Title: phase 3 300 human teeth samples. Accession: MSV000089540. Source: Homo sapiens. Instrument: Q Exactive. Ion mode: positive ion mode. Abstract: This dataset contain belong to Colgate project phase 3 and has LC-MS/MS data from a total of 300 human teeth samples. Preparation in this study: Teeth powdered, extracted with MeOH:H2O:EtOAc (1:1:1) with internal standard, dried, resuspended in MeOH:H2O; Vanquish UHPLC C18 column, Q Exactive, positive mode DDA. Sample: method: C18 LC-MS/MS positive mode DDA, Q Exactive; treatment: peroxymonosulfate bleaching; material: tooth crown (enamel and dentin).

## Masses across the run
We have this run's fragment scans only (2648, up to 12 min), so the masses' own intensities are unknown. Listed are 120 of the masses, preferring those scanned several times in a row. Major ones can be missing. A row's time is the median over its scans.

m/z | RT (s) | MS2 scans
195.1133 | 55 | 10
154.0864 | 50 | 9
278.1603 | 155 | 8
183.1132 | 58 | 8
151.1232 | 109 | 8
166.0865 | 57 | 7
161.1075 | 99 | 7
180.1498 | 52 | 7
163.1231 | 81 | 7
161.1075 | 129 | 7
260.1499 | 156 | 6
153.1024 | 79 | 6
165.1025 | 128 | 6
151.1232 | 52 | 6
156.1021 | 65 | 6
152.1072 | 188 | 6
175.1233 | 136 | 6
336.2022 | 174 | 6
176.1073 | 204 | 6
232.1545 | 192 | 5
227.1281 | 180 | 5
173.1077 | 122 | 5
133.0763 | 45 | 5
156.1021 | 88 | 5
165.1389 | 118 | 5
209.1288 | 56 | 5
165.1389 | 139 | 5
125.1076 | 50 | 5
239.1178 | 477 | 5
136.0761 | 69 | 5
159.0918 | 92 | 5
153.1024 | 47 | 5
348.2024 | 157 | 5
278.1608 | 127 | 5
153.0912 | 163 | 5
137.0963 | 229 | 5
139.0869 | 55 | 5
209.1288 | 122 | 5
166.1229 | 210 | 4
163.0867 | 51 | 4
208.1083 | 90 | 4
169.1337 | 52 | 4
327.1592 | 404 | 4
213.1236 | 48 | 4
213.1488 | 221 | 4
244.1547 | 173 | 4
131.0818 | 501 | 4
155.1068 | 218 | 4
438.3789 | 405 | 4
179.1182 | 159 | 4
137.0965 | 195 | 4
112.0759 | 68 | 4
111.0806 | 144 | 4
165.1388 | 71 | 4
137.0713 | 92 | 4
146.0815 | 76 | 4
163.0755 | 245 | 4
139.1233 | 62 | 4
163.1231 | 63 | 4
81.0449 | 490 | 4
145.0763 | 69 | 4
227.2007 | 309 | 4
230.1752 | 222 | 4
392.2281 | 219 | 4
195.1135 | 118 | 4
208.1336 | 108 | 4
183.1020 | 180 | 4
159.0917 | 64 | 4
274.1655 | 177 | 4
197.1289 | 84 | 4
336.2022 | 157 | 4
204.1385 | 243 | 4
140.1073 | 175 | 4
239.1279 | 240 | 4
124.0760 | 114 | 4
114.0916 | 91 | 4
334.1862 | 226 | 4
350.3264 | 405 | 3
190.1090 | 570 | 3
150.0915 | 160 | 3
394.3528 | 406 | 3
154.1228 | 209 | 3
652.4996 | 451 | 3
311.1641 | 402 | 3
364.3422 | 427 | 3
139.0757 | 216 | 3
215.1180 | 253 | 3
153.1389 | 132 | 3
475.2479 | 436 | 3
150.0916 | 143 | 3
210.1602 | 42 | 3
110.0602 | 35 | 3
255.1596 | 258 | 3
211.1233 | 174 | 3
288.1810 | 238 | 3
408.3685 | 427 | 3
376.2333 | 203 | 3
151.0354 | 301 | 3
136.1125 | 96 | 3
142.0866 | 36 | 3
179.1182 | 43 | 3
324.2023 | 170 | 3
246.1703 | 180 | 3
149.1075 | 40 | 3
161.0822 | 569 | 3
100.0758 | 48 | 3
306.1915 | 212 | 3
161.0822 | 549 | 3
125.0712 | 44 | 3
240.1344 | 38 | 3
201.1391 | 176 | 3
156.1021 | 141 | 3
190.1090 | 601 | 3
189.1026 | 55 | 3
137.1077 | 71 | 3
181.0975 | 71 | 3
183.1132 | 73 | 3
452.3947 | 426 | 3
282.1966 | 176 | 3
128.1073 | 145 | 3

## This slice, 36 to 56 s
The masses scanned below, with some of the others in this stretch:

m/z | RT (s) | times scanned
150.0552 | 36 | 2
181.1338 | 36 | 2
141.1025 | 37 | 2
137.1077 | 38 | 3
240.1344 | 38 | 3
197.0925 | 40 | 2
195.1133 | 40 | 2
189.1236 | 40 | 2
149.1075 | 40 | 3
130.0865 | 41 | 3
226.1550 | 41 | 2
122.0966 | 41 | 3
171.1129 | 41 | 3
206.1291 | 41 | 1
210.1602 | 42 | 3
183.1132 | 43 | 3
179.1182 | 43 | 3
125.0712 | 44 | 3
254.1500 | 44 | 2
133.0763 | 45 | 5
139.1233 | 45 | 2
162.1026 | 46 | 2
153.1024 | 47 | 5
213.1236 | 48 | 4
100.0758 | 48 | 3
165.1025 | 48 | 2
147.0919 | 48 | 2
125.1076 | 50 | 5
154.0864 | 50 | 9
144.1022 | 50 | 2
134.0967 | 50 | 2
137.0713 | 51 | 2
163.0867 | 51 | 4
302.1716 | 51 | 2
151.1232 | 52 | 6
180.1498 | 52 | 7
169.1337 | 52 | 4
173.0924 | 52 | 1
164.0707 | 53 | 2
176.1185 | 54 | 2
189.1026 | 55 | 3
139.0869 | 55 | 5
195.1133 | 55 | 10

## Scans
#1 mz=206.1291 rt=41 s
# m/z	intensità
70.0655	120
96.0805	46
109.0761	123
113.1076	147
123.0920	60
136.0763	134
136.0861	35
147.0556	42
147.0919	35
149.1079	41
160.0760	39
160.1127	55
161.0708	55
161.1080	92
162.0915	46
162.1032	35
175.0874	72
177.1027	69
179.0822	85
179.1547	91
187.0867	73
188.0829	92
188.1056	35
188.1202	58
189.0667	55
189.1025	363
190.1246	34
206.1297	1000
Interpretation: Assigned product ions: 189.1025 C11H13N2O+, 113.1076 C6H13N2+. Best ion formula, uncertain: C11H16N3O+.

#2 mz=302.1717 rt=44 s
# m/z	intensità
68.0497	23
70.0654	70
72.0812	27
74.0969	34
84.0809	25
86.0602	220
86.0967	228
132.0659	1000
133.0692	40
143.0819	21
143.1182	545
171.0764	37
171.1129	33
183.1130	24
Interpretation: Peaks explained: 143.1182 C7H15N2O+, 132.0659 C5H10NO3+, 86.0967 C5H12N+, 86.0602 C4H8NO+, 70.0654 C4H8N+. Likely formula C13H23N3O5 ([M+H]+, ion C13H24N3O5+).
Candidates for C13H23N3O5 [M+H]+, with the chance of each:
- 27% CC(C)CC(NC(=O)CN)C(=O)N1CC(O)CC1C(=O)O
- 6% CCC(C)C(NC(=O)CN)C(=O)N1CC(O)CC1C(=O)O (in silico)
- 67% something else

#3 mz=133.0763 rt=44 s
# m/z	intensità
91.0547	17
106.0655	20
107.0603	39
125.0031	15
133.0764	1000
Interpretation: Peaks explained: 107.0603 C6H7N2+, 106.0655 C7H8N+, 91.0547 C7H7+. The ion is C8H9N2+.

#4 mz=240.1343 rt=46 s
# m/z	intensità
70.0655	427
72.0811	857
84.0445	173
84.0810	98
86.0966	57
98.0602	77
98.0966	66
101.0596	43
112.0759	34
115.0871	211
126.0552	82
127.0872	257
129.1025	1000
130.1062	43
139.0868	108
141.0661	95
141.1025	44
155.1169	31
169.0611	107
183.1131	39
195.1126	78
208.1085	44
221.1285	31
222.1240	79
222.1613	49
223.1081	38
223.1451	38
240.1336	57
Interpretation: Fragments: 129.1025 C6H13N2O+, 72.0811 C4H10N+, 70.0655 C4H8N+. Likely formula C11H17N3O3 ([M+H]+, ion C11H18N3O3+).
Candidates for C11H17N3O3 [M+H]+, with the chance of each:
- 21% O=C1CCC(C(=O)NCC(=O)N2CCCC2)N1
- 79% something else

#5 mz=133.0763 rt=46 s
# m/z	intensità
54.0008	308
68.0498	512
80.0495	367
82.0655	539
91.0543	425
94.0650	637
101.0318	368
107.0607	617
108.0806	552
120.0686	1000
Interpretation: Peaks explained: 107.0607 C6H7N2+, 94.0650 C6H8N+, 91.0543 C7H7+, 80.0495 C5H6N+, 68.0498 C4H6N+. The ion is C8H9N2+.

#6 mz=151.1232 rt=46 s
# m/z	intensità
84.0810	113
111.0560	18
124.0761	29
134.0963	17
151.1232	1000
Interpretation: Assigned product ions: 134.0963 C9H12N+, 84.0810 C5H10N+. Likely formula C9H14N2 ([M+H]+, ion C9H15N2+).
Candidates for C9H14N2 [M+H]+, with the chance of each:
- 9% 5-(2,3-dihydro-1H-pyrrol-5-ylmethyl)-2,3-dihydro-1H-pyrrole, C1=C(CC2=CCCN2)NCC1
- 6% C=C(C)C=CNC(=C)C=CN
- 85% something else

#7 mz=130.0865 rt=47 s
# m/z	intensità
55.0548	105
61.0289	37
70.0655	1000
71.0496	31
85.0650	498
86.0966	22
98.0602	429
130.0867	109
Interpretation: Assigned ions: 98.0602 C5H8NO+, 85.0650 C5H9O+, 70.0655 C4H8N+, 55.0548 C4H7+. The ion is C6H12NO2+.

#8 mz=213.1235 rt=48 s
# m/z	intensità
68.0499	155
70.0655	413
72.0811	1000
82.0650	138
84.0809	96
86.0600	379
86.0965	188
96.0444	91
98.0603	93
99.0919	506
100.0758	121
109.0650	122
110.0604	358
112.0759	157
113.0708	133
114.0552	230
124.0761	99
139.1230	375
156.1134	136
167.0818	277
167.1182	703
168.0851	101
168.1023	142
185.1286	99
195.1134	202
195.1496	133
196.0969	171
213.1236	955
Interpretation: Fragment formulas: 167.1182 C9H15N2O+, 99.0919 C5H11N2+, 72.0811 C4H10N+. Likely formula C10H16N2O3 ([M+H]+, ion C10H17N2O3+).

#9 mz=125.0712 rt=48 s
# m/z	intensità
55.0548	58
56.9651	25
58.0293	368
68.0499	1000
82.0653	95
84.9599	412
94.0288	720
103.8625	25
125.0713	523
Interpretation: Fragment formulas: 94.0288 C5H4NO+, 68.0499 C4H6N+. The ion is C6H9N2O+. May be an in-source fragment.

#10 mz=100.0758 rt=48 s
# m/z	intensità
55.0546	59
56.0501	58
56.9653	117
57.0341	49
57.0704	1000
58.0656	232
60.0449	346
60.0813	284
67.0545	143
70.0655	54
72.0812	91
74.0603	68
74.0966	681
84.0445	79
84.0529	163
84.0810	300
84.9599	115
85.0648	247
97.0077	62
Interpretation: Peaks explained: 84.0445 C4H6NO+, 74.0603 C3H8NO+, 72.0812 C4H10N+, 60.0449 C2H6NO+, 58.0656 C3H8N+, 57.0704 C4H9+. The ion is C5H10NO+.
Candidates, with the chance of each:
- 15% Butyl isocyanate, CCCCN=C=O as [M+H]+
- 4% Cyclopentenone, O=C1C=CCC1 as [M+NH4]+
- 81% something else

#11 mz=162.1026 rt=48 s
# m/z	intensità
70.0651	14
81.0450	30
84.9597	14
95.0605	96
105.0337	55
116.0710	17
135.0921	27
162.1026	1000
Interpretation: Fragment formulas: 135.0921 C8H11N2+, 95.0605 C5H7N2+, 81.0450 C4H5N2+. The ion is C9H12N3+.

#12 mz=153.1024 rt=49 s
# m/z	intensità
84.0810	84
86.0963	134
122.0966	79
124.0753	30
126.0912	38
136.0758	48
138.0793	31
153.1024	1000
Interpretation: The ion is C8H13N2O+.

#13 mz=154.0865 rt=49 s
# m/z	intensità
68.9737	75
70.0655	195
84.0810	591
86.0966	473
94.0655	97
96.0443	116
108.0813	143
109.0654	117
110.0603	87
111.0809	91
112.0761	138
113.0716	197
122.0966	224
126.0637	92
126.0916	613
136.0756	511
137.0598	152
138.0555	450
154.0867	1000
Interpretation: Peaks explained: 136.0756 C8H10NO+, 126.0916 C7H12NO+, 84.0810 C5H10N+. The ion is C8H12NO2+.

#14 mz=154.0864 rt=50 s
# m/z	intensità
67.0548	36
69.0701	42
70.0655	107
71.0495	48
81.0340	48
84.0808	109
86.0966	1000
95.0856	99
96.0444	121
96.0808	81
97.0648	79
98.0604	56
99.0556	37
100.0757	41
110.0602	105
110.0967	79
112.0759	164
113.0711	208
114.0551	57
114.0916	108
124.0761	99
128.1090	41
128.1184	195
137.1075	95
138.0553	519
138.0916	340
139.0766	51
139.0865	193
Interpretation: Assigned ions: 138.0553 C7H8NO2+, 112.0759 C6H10NO+, 96.0444 C5H6NO+, 84.0808 C5H10N+. The ion is C8H12NO2+.

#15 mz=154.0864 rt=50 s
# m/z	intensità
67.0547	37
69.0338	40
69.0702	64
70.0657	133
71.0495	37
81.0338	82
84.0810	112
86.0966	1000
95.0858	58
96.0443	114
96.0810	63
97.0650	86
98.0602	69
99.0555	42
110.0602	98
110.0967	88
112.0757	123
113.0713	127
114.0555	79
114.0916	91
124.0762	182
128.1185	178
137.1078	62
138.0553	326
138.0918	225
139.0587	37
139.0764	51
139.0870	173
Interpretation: Assigned product ions: 138.0553 C7H8NO2+, 124.0762 C7H10NO+, 112.0757 C6H10NO+, 70.0657 C4H8N+. The ion is C8H12NO2+.

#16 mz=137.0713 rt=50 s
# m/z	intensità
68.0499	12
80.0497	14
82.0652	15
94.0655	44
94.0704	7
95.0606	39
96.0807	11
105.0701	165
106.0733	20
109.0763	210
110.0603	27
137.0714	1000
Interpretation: Fragment formulas: 110.0603 C6H8NO+, 109.0763 C6H9N2+, 95.0606 C5H7N2+, 94.0655 C6H8N+. The ion is C7H9N2O+.

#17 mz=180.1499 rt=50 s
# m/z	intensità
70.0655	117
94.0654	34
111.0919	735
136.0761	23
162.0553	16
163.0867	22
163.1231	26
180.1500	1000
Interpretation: Fragments: 111.0919 C6H11N2+, 94.0654 C6H8N+, 70.0655 C4H8N+. The ion is C10H18N3+.

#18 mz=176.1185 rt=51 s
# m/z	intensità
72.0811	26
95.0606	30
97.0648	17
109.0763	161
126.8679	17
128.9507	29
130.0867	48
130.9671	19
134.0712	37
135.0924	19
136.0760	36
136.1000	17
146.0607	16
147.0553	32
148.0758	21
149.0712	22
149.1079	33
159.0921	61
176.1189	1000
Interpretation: Assigned product ions: 159.0921 C10H11N2+, 149.1079 C9H13N2+, 134.0712 C7H8N3+, 109.0763 C6H9N2+, 95.0606 C5H7N2+, 72.0811 C4H10N+. The ion is C10H14N3+.

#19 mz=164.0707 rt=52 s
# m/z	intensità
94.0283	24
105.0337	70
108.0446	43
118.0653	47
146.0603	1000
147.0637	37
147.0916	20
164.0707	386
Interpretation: The ion is C9H10NO2+.

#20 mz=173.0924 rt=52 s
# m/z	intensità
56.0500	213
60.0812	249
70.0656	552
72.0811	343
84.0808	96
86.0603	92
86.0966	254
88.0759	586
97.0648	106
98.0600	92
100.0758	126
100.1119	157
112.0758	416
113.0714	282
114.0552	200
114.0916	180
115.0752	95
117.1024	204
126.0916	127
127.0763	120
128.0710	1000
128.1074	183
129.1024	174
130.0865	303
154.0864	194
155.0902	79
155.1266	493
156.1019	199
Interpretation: Neutral losses: HNCO to 130.0865, CO2 to 129.1024, CH3NO to 128.0710, C2H4O2 to 113.0714. Likely formula C7H12N2O3 ([M+H]+, ion C7H13N2O3+).

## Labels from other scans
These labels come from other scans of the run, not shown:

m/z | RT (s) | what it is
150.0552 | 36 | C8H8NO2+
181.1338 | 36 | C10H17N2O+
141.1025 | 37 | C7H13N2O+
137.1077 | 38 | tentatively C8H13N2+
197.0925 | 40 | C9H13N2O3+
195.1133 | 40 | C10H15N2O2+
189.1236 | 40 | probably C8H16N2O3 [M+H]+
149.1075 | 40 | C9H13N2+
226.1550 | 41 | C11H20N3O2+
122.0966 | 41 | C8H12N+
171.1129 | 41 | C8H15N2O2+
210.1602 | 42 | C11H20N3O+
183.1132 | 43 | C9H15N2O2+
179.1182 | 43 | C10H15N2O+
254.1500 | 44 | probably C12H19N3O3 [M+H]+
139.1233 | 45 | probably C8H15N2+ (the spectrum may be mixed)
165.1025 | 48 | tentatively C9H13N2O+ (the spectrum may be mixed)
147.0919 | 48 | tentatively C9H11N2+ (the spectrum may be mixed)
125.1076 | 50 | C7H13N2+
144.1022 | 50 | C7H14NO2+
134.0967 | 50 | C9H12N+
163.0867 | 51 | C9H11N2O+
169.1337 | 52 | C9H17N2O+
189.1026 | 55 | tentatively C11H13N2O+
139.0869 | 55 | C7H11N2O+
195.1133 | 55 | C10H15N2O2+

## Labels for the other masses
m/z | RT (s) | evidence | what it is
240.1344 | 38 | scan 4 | probably C11H17N3O3 [M+H]+
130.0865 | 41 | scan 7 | C6H12NO2+
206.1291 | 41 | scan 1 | tentatively C11H16N3O+
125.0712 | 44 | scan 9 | C6H9N2O+
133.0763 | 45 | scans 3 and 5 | C8H9N2+
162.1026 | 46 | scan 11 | C9H12N3+
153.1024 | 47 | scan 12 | C8H13N2O+
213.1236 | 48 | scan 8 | probably C10H16N2O3 [M+H]+
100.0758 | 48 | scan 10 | C5H10NO+
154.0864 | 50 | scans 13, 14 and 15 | C8H12NO2+
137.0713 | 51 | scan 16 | C7H9N2O+
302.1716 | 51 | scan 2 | probably C13H23N3O5 [M+H]+
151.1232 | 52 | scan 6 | probably C9H14N2 [M+H]+
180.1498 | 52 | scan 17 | C10H18N3+
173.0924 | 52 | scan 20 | probably C7H12N2O3 [M+H]+
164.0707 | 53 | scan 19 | C9H10NO2+
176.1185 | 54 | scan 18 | C10H14N3+